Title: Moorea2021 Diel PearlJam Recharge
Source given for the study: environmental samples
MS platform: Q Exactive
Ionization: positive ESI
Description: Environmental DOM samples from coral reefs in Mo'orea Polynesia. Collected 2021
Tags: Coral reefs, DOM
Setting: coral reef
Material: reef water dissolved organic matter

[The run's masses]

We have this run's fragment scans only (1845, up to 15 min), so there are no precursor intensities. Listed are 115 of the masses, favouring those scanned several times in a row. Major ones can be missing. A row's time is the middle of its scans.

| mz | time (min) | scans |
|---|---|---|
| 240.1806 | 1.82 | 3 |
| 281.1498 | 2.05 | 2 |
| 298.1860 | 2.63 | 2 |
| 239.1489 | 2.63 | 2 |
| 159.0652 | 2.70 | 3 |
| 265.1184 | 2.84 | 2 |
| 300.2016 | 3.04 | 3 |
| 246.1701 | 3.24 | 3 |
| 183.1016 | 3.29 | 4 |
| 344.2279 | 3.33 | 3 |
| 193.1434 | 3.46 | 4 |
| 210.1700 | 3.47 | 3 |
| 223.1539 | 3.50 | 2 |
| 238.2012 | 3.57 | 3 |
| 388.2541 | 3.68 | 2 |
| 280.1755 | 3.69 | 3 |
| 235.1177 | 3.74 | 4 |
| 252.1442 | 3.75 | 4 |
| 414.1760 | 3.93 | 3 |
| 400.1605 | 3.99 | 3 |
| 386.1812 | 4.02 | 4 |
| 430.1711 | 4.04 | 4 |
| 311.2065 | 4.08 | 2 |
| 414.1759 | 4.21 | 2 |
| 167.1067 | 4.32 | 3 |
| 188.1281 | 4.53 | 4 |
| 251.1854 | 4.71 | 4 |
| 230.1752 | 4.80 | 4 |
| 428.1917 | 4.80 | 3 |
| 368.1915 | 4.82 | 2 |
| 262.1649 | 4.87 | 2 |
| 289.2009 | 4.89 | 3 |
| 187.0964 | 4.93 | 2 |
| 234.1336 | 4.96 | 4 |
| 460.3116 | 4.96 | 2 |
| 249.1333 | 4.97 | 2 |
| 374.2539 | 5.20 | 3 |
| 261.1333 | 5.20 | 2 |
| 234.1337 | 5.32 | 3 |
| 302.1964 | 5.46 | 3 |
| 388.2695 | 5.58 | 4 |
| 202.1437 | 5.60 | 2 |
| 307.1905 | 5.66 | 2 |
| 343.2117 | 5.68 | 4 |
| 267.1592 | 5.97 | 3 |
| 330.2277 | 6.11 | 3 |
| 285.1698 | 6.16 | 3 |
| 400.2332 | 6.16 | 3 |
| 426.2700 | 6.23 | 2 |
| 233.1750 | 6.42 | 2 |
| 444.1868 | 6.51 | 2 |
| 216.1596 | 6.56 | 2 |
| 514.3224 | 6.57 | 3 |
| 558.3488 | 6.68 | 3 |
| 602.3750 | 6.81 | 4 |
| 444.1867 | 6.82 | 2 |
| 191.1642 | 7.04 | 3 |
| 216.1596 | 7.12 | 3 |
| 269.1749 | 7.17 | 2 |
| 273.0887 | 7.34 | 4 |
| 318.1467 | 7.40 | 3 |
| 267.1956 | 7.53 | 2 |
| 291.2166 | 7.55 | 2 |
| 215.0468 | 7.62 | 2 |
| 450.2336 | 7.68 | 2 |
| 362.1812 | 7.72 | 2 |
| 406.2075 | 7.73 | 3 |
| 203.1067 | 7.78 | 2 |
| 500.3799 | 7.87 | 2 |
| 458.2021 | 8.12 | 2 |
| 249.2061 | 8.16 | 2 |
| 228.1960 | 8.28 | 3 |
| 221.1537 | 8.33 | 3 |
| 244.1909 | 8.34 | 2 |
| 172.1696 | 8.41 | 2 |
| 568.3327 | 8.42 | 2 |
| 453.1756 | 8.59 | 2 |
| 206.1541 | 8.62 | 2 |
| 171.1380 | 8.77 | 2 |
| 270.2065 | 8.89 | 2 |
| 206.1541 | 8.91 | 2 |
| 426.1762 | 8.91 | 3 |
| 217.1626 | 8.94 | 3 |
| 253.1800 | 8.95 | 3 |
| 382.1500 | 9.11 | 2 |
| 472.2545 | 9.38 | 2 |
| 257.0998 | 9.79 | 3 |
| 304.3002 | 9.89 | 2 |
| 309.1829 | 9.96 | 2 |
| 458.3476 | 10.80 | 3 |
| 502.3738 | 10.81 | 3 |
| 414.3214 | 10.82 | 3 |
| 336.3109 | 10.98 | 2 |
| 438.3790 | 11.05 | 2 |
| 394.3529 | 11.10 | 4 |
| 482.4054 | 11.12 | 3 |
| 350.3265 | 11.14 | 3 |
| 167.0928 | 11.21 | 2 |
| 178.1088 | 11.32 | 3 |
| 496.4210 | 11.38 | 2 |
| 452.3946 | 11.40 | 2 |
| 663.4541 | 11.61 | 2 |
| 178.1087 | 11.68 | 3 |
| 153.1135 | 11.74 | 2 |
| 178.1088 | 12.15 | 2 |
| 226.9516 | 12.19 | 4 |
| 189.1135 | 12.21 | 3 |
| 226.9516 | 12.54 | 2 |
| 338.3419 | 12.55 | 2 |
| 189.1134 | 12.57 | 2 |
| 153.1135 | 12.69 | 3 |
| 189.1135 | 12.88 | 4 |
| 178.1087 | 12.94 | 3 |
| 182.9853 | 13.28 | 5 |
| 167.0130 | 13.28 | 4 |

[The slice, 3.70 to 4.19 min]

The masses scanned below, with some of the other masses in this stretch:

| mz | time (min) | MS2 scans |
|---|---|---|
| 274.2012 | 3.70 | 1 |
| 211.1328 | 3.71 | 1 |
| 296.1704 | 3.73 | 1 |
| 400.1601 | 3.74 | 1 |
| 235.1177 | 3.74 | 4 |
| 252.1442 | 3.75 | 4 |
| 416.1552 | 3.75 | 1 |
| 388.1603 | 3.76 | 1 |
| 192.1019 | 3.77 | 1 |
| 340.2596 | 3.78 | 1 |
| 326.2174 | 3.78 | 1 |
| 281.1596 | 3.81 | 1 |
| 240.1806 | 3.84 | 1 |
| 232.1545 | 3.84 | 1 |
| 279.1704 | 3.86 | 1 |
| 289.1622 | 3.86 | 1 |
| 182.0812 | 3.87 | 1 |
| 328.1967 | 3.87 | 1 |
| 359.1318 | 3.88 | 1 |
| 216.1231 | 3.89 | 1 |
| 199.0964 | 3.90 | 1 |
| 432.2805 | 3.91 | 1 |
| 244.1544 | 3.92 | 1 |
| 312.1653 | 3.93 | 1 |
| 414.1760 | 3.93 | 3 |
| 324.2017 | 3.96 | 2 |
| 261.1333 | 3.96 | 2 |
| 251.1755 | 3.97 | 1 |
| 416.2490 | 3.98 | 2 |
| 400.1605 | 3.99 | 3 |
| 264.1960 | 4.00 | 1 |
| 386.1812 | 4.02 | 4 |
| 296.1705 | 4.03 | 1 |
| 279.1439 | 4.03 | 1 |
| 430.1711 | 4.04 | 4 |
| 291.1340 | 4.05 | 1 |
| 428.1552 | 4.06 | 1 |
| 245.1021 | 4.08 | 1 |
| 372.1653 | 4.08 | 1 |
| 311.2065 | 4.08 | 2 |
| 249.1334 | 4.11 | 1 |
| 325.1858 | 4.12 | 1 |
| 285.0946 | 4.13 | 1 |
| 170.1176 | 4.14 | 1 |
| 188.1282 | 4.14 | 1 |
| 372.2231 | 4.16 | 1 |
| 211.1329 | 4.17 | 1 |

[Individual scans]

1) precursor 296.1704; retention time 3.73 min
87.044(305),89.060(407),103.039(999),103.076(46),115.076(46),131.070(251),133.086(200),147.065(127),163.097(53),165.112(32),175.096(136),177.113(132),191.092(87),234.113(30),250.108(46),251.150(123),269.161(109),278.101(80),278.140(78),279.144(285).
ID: Tentatively 1,4,7,10,13,16-hexaoxacyclooctadecan-2-one, O=C1COCCOCCOCCOCCOCCO1 (C12H22O7, [M+NH4]+).
Peak assignments: 279.144 C12H23O7+ (NH3 lost) | 269.161 C11H25O7+ (HCN lost) | 251.150 C11H23O6+ (CH3NO lost) | 191.092 C8H15O5+ (C4H11NO2 lost) | 177.113 C8H17O4+ (C4H9NO3 lost) | 175.096 C8H15O4+ (C4H11NO3 lost) | 163.097 C7H15O4+ (C5H11NO3 lost) | 147.065 C6H11O4+ (C6H15NO3 lost) | 133.086 C6H13O3+ (C6H13NO4 lost) | 131.070 C6H11O3+ (C6H15NO4 lost) | 115.076 C6H11O2+ (C6H15NO5 lost) | 103.076 C5H11O2+ (C7H15NO5 lost) | 103.039 C4H7O3+ (C8H19NO4 lost) | 89.060 C4H9O2+ | 87.044 C4H7O2+
Ranked candidates for C12H22O7 [M+NH4]+: 1,4,7,10,13,16-hexaoxacyclooctadecan-2-one, O=C1COCCOCCOCCOCCOCCO1: 0.65 | not listed: 0.35

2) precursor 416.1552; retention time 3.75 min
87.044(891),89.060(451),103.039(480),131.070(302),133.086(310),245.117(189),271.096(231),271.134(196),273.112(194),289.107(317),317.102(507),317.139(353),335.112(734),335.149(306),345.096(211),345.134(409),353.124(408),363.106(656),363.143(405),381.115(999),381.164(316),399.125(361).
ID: Likely formula C18H22O10 ([M+NH4]+, ion C18H26NO10+).
Peak assignments: 353.124 C17H21O8+ (CH5NO2 lost) | 345.096 C18H17O7+ | 335.112 C17H19O7+ | 317.102 C17H17O6+ | 289.107 C16H17O5+ | 273.112 C16H17O4+ | 271.134 C17H19O3+ | 271.096 C16H15O4+ | 245.117 C15H17O3+ (C3H9NO7 lost) | 133.086 C6H13O3+ | 131.070 C6H11O3+ | 103.039 C4H7O3+ | 89.060 C4H9O2+ | 87.044 C4H7O2+

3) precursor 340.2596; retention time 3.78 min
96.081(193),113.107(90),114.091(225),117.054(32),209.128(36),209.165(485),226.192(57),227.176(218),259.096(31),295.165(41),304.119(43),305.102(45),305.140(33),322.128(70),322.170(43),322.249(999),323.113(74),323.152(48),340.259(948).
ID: Tentatively O=C1CCCCCNC(=O)CCCCCNC(=O)CCCCCN1 (C18H33N3O3, [M+H]+). Likely class: Lactams.
Peak assignments: 340.259 C18H34N3O3+ (precursor) | 322.249 C18H32N3O2+ (H2O lost) | 227.176 C12H23N2O2+ (C6H11NO lost) | 226.192 C12H24N3O+ (C6H10O2 lost) | 209.165 C12H21N2O+ (C6H13NO2 lost) | 114.091 C6H12NO+ | 113.107 C6H13N2+ | 96.081 C6H10N+
Ranked candidates: O=C1CCCCCNC(=O)CCCCCNC(=O)CCCCCN1 as [M+H]+: 0.68 | 6-[6-(6-aminohexanoylamino)hexanoylamino]hexanoic acid, NCCCCCC(=O)NCCCCCC(=O)NCCCCCC(=O)O as [M+H-H2O]+: 0.03 | not listed: 0.29

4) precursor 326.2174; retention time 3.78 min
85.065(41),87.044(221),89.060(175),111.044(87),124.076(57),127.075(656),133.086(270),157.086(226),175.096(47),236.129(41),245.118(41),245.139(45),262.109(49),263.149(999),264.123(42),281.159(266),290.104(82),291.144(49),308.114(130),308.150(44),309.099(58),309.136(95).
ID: Tentative composition C14H32NO7+.
Peak assignments: 281.159 C12H25O7+ (C2H7N lost) | 263.149 C12H23O6+ | 245.139 C12H21O5+ | 175.096 C8H15O4+ | 157.086 C8H13O3+ | 133.086 C6H13O3+ (C8H19NO4 lost) | 127.075 C7H11O2+ | 124.076 C7H10NO+ | 111.044 C6H7O2+ | 89.060 C4H9O2+ | 87.044 C4H7O2+ | 85.065 C5H9O+

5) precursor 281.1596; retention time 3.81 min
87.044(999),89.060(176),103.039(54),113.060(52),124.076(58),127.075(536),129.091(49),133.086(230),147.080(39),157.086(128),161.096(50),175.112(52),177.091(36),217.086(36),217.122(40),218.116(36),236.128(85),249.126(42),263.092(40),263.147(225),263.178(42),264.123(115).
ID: Tentative composition C12H25O7+.
Peak assignments: 161.096 C11H13O+ | 133.086 C6H13O3+ (C6H12O4 lost) | 129.091 C7H13O2+ (C5H12O5 lost) | 127.075 C7H11O2+ | 113.060 C6H9O2+ | 103.039 C4H7O3+ (C8H18O4 lost) | 89.060 C4H9O2+ (C8H16O5 lost) | 87.044 C4H7O2+ (C8H18O5 lost)

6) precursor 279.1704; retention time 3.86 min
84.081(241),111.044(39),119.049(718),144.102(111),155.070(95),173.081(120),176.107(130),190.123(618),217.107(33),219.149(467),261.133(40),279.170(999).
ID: Likely formula C15H22N2O3 ([M+H]+, ion C15H23N2O3+). Likely class: Benzene and substituted derivatives.
Peak assignments: 279.170 C15H23N2O3+ (precursor) | 219.149 C13H19N2O+ (C2H4O2 lost) | 190.123 C12H16NO+ (C3H7NO2 lost) | 176.107 C11H14NO+ (C4H9NO2 lost) | 155.070 C8H11O3+ (C7H12N2 lost) | 144.102 C7H14NO2+ (C8H9NO lost) | 119.049 C8H7O+ (C7H16N2O2 lost) | 111.044 C6H7O2+ (C9H16N2O lost) | 84.081 C5H10N+ (C10H13NO3 lost)

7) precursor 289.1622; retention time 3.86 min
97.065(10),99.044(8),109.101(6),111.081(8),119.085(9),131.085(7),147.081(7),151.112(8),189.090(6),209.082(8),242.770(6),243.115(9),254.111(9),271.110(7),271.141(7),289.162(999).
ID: Likely formula C12H26O6 ([M+Na]+, ion C12H26NaO6+). Likely class: Organooxygen compounds. This ion alone may not settle the call.
Peak assignments: 289.162 C12H26NaO6+ (precursor) | 151.112 C10H15O+ | 147.081 C10H11O+ | 131.085 C10H11+ | 119.085 C9H11+ | 111.081 C7H11O+ | 109.101 C8H13+ | 99.044 C5H7O2+ | 97.065 C6H9O+

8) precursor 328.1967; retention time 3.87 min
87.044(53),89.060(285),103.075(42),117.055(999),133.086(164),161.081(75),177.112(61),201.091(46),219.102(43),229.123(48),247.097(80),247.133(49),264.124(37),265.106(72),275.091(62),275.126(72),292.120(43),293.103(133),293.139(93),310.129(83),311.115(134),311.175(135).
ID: Tentatively COC(=O)COCCOCCOCCOCCOCCO or a related isomer (C13H26O8, [M+NH4]+).
Peak assignments: 177.112 C8H17O4+ (C5H13NO4 lost) | 161.081 C7H13O4+ | 133.086 C6H13O3+ (C7H17NO5 lost) | 117.055 C5H9O3+ | 103.075 C5H11O2+ | 89.060 C4H9O2+ | 87.044 C4H7O2+
Ranked candidates for C13H26O8 [M+NH4]+: COC(=O)COCCOCCOCCOCCOCCO: 0.24 | not listed: 0.76

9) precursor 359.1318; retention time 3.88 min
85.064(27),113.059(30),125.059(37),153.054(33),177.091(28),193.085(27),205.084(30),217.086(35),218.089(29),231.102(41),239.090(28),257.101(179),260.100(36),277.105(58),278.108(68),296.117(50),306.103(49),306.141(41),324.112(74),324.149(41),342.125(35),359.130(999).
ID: Fragments with one fitting formula: 113.059 C6H9O2+, 85.064 C5H9O+.

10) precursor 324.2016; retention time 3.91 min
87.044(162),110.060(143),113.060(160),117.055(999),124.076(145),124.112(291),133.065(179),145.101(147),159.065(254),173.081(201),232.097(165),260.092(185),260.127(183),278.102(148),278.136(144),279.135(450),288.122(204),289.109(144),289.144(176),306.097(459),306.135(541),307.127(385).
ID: Composition C14H30NO7+; not identified further. A better scan would help confirm this.

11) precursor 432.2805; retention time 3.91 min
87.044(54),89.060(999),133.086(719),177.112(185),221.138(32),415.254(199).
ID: Likely Nonaethylene glycol, OCCOCCOCCOCCOCCOCCOCCOCCOCCO (C18H38O10, [M+NH4]+). Likely class: Organooxygen compounds.
Peak assignments: 415.254 C18H39O10+ (NH3 lost) | 177.112 C8H17O4+ (*CCOCCOCCOCCO) | 133.086 C6H13O3+ (*CCOCCOCCO) | 89.060 C4H9O2+ (*CCOCCO) | 87.044 C4H7O2+
Ranked candidates for C18H38O10 [M+NH4]+: Nonaethylene glycol, OCCOCCOCCOCCOCCOCCOCCOCCOCCO: 0.88 | not listed: 0.12

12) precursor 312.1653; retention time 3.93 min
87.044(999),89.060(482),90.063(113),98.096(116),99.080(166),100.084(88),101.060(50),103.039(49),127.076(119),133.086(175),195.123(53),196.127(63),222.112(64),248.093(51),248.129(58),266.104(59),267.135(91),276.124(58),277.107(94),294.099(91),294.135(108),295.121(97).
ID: Likely formula C12H22O8 ([M+NH4]+, ion C12H26NO8+).
Peak assignments: 222.112 C12H16NO3+ | 195.123 C8H19O5+ (C4H7NO3 lost) | 133.086 C6H13O3+ (C6H13NO5 lost) | 127.076 C7H11O2+ | 103.039 C4H7O3+ | 101.060 C5H9O2+ | 99.080 C6H11O+ | 89.060 C4H9O2+ | 87.044 C4H7O2+

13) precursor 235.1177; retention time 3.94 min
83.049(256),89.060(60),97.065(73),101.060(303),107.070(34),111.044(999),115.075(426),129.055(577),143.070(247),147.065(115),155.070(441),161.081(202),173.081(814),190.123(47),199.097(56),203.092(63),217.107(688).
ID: Composition C10H19O6+; not identified further.
Peak assignments: 217.107 C10H17O5+ (H2O lost) | 203.092 C9H15O5+ (CH4O lost) | 199.097 C10H15O4+ (2 H2O lost) | 173.081 C8H13O4+ (C2H6O2 lost) | 161.081 C7H13O4+ (C3H6O2 lost) | 155.070 C8H11O3+ | 147.065 C6H11O4+ (C4H8O2 lost) | 143.070 C7H11O3+ (C3H8O3 lost) | 129.055 C6H9O3+ (C4H10O3 lost) | 115.075 C6H11O2+ (C4H8O4 lost) | 111.044 C6H7O2+ | 101.060 C5H9O2+ (C5H10O4 lost) | 97.065 C6H9O+ (C4H10O5 lost) | 89.060 C4H9O2+ (C6H10O4 lost) | 83.049 C5H7O+ (C5H12O5 lost)

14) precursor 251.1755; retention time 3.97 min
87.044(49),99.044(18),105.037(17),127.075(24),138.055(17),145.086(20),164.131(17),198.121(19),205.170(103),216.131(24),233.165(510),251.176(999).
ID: Likely formula C14H22N2O2 ([M+H]+, ion C14H23N2O2+).
Peak assignments: 251.176 C14H23N2O2+ (precursor) | 233.165 C14H21N2O+ (H2O lost) | 205.170 C13H21N2+ (CH2O2 lost) | 127.075 C7H11O2+ (C7H12N2 lost) | 87.044 C4H7O2+ (C10H16N2 lost)

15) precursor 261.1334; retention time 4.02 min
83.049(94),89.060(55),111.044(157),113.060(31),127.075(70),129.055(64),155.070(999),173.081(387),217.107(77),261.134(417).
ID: Probably not a sample metabolite as such: magnesium adduct ion, MgC12H19N3O2+.

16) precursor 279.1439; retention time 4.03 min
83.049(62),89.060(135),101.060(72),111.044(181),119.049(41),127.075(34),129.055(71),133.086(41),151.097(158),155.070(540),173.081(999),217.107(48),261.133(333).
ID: Tentatively O=C(CCCCC(=O)OCCOCCO)OCCO or a related isomer (C12H22O7, [M+H]+). Likely class: Fatty Acyls.
Peak assignments: 261.133 C12H21O6+ (H2O lost) | 217.107 C10H17O5+ (C2H6O2 lost) | 173.081 C8H13O4+ (C4H10O3 lost) | 151.097 C6H15O4+ (C6H8O3 lost) | 133.086 C6H13O3+ (C6H10O4 lost) | 129.055 C6H9O3+ (C6H14O4 lost) | 119.049 C8H7O+ | 111.044 C6H7O2+ | 101.060 C5H9O2+ (C7H14O5 lost) | 89.060 C4H9O2+ (C8H14O5 lost) | 83.049 C5H7O+ (C7H16O6 lost)
Ranked candidates for C12H22O7 [M+H]+: O=C(CCCCC(=O)OCCOCCO)OCCO: 0.27 | 6-[2-[2-(2-hydroxyethoxy)ethoxy]ethoxy]-6-oxohexanoic acid, O=C(O)CCCCC(=O)OCCOCCOCCO: 0.03 | not listed: 0.70

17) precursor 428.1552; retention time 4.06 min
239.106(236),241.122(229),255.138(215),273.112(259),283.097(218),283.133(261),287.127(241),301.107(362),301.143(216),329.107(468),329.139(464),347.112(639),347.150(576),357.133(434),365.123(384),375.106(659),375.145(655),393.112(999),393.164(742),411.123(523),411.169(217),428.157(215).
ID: Likely formula C19H22O10 ([M+NH4]+, ion C19H26NO10+).

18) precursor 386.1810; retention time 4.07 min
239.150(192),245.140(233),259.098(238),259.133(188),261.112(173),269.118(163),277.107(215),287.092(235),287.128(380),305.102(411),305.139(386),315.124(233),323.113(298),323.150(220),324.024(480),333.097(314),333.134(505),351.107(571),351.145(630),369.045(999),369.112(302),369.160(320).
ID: Likely formula C18H24O8 ([M+NH4]+, ion C18H28NO8+).
Peak assignments: 351.145 C18H23O7+ (H2O + NH3 lost) | 333.134 C18H21O6+ (2 H2O + NH3 lost) | 323.150 C17H23O6+ (CH5NO2 lost) | 323.113 C16H19O7+ | 315.124 C18H19O5+ | 305.139 C17H21O5+ | 305.102 C16H17O6+ | 287.128 C17H19O4+ | 287.092 C16H15O5+ | 277.107 C15H17O5+ | 269.118 C17H17O3+ | 261.112 C15H17O4+ | 259.133 C16H19O3+

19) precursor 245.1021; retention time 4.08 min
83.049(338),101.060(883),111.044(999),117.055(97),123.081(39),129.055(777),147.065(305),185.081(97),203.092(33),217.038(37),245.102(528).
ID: Likely formula C11H16O6 ([M+H]+, ion C11H17O6+).
Peak assignments: 245.102 C11H17O6+ (precursor) | 185.081 C9H13O4+ (C2H4O2 lost) | 147.065 C6H11O4+ (C5H6O2 lost) | 129.055 C6H9O3+ (C5H8O3 lost) | 117.055 C5H9O3+ (C6H8O3 lost) | 111.044 C6H7O2+ (C5H10O4 lost) | 101.060 C5H9O2+ (C6H8O4 lost) | 83.049 C5H7O+ (C6H10O5 lost)

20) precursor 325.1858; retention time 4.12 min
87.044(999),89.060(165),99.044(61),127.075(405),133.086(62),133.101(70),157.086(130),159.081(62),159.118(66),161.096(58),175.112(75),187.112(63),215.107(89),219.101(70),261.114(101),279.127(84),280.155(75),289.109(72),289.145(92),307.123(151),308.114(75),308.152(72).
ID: Tentative composition C14H29O8+.
Peak assignments: 175.112 C12H15O+ | 161.096 C11H13O+ | 159.118 C12H15+ | 159.081 C11H11O+ | 157.086 C8H13O3+ | 133.101 C10H13+ | 133.086 C6H13O3+ (C8H16O5 lost) | 127.075 C7H11O2+ | 99.044 C5H7O2+ | 89.060 C4H9O2+ | 87.044 C4H7O2+

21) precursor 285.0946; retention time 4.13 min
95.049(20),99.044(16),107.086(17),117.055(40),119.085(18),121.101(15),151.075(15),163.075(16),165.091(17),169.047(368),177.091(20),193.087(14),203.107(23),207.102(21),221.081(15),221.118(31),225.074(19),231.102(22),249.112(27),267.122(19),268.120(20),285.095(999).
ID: Tentative composition C11H18NaO7+.
Peak assignments: 285.095 C11H18NaO7+ (precursor) | 225.074 C9H14NaO5+ (C2H4O2 lost) | 169.047 C6H10NaO4+ (C5H8O3 lost) | 165.091 C10H13O2+ | 163.075 C10H11O2+ | 151.075 C9H11O2+ | 121.101 C9H13+ (C2H5NaO7 lost) | 119.085 C9H11+ | 117.055 C5H9O3+ (C6H9NaO4 lost) | 107.086 C8H11+ (C3H7NaO7 lost) | 99.044 C5H7O2+ (C6H11NaO5 lost) | 95.049 C6H7O+ (C5H11NaO6 lost)

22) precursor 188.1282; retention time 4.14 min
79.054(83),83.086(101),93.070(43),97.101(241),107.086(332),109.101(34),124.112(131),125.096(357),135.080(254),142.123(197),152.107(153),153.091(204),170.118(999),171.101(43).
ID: Tentatively 9-amino-9-oxononanoic acid, NC(=O)CCCCCCCC(=O)O (C9H17NO3, [M+H]+).
Peak assignments: 171.101 C9H15O3+ (NH3 lost) | 170.118 C9H16NO2+ (H2O lost) | 153.091 C9H13O2+ (H2O + NH3 lost) | 152.107 C9H14NO+ (2 H2O lost) | 142.123 C8H16NO+ (CH2O2 lost) | 135.080 C9H11O+ (2 H2O + NH3 lost) | 125.096 C8H13O+ (CH5NO2 lost) | 124.112 C8H14N+ (CH2O2 + H2O lost) | 107.086 C8H11+ | 97.101 C7H13+ (C2H5NO3 lost) | 93.070 C7H9+ | 83.086 C6H11+ (C3H7NO3 lost) | 79.054 C6H7+
Ranked candidates for C9H17NO3 [M+H]+: 9-amino-9-oxononanoic acid, NC(=O)CCCCCCCC(=O)O: 0.53 | 8-amino-7-oxononanoic acid, CC(N)C(=O)CCCCCC(=O)O: 0.07 | 8-amino-2-methyl-8-oxooctanoic acid, CC(CCCCCC(N)=O)C(=O)O: 0.05 | not listed: 0.35

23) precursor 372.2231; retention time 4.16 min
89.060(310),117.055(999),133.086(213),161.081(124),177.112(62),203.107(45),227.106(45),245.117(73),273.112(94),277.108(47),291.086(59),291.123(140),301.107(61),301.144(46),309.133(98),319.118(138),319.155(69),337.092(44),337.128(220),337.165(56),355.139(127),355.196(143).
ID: Tentatively COC(=O)COCCOCCOCCOCCOCCOCCO or a related isomer (C15H30O9, [M+NH4]+). Likely class: Carboxylic acids and derivatives.
Peak assignments: 355.196 C15H31O9+ (NH3 lost) | 203.107 C13H15O2+ | 177.112 C8H17O4+ (C7H17NO5 lost) | 161.081 C7H13O4+ | 133.086 C6H13O3+ | 117.055 C5H9O3+ | 89.060 C4H9O2+
Ranked candidates for C15H30O9 [M+NH4]+: COC(=O)COCCOCCOCCOCCOCCOCCO: 0.17 | O=C(O)CCOCCOCCOCCOCCOCCOCCO: 0.04 | not listed: 0.79

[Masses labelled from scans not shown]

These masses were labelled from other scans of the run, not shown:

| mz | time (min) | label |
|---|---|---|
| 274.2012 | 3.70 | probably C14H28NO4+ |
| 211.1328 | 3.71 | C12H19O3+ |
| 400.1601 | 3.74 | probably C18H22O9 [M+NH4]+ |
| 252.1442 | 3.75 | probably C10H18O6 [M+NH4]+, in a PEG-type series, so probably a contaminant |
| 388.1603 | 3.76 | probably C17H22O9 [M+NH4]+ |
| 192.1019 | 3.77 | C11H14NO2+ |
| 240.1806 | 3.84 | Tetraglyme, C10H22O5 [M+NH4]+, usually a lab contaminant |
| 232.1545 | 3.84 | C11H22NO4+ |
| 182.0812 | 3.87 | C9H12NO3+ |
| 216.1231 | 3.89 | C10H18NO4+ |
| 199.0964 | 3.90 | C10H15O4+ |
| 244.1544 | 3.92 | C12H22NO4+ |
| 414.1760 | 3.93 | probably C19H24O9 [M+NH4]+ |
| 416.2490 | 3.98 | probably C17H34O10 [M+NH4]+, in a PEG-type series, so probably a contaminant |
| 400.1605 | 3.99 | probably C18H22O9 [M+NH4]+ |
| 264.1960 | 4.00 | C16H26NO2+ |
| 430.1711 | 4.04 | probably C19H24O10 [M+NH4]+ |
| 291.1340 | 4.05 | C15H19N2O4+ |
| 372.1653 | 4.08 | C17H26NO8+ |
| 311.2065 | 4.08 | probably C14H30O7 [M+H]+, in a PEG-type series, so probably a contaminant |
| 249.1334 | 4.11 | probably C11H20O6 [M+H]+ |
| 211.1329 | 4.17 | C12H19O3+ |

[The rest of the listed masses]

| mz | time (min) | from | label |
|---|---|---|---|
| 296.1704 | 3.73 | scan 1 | tentatively 1,4,7,10,13,16-hexaoxacyclooctadecan-2-one, C12H22O7 [M+NH4]+, usually a lab contaminant |
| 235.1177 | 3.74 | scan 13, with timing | probably [M+H]+ of the molecule that gives 252.1442 (C10H18O6), in a PEG-type series, so probably a contaminant |
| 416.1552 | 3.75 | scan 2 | probably C18H22O10 [M+NH4]+ |
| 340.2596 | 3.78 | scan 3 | tentatively O=C1CCCCCNC(=O)CCCCCNC(=O)CCCCCN1, C18H33N3O3 [M+H]+, usually a lab contaminant |
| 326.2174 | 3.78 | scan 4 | tentatively C14H32NO7+ |
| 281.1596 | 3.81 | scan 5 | tentatively C12H25O7+ |
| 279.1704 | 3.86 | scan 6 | probably C15H22N2O3 [M+H]+ |
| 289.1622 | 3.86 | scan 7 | probably C12H26O6 [M+Na]+ |
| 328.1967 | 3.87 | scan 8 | tentatively COC(=O)COCCOCCOCCOCCOCCO or an isomer, C13H26O8 [M+NH4]+, usually a lab contaminant |
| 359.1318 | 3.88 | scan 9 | unlabelled |
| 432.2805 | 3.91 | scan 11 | likely Nonaethylene glycol, C18H38O10 [M+NH4]+, usually a lab contaminant |
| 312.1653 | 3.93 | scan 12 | probably C12H22O8 [M+NH4]+ |
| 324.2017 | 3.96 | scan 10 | probably C14H30NO7+ |
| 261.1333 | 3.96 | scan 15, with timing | probably [M+H-H2O]+ of the molecule that gives 279.1439 (tentatively O=C(CCCCC(=O)OCCOCCO)OCCO or an isomer), usually a lab contaminant |
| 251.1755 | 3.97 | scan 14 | probably C14H22N2O2 [M+H]+ |
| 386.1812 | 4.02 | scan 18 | probably C18H24O8 [M+NH4]+ |
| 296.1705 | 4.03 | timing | probably [M+NH4]+ of the molecule that gives 279.1439 (tentatively O=C(CCCCC(=O)OCCOCCO)OCCO or an isomer), usually a lab contaminant |
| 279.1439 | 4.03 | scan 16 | tentatively O=C(CCCCC(=O)OCCOCCO)OCCO or an isomer, C12H22O7 [M+H]+, usually a lab contaminant |
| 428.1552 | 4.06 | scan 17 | probably C19H22O10 [M+NH4]+ |
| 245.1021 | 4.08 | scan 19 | probably C11H16O6 [M+H]+ |
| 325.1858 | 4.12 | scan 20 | tentatively C14H29O8+ |
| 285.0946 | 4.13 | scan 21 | tentatively C11H18NaO7+ |
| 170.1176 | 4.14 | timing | probably [M+H-H2O]+ of the molecule that gives 188.1282 (tentatively 9-amino-9-oxononanoic acid) |
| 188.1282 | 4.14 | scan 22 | tentatively 9-amino-9-oxononanoic acid, C9H17NO3 [M+H]+ |
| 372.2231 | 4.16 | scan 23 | tentatively COC(=O)COCCOCCOCCOCCOCCOCCO or an isomer, C15H30O9 [M+NH4]+, usually a lab contaminant |

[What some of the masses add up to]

- At 3.75 min, 2 masses probably come from one molecule, C10H18O6, in a PEG-type series, so probably a contaminant: 252.1442 [M+NH4]+ and 235.1177 [M+H]+.
- At 4.03 min, 3 masses probably come from one molecule, tentatively O=C(CCCCC(=O)OCCOCCO)OCCO or an isomer (C12H22O7), usually a lab contaminant: 279.1439 [M+H]+, 296.1705 [M+NH4]+ and 261.1333 [M+H-H2O]+.
- At 4.14 min, 2 masses probably come from one molecule, tentatively 9-amino-9-oxononanoic acid (C9H17NO3): 188.1282 [M+H]+ and 170.1176 [M+H-H2O]+.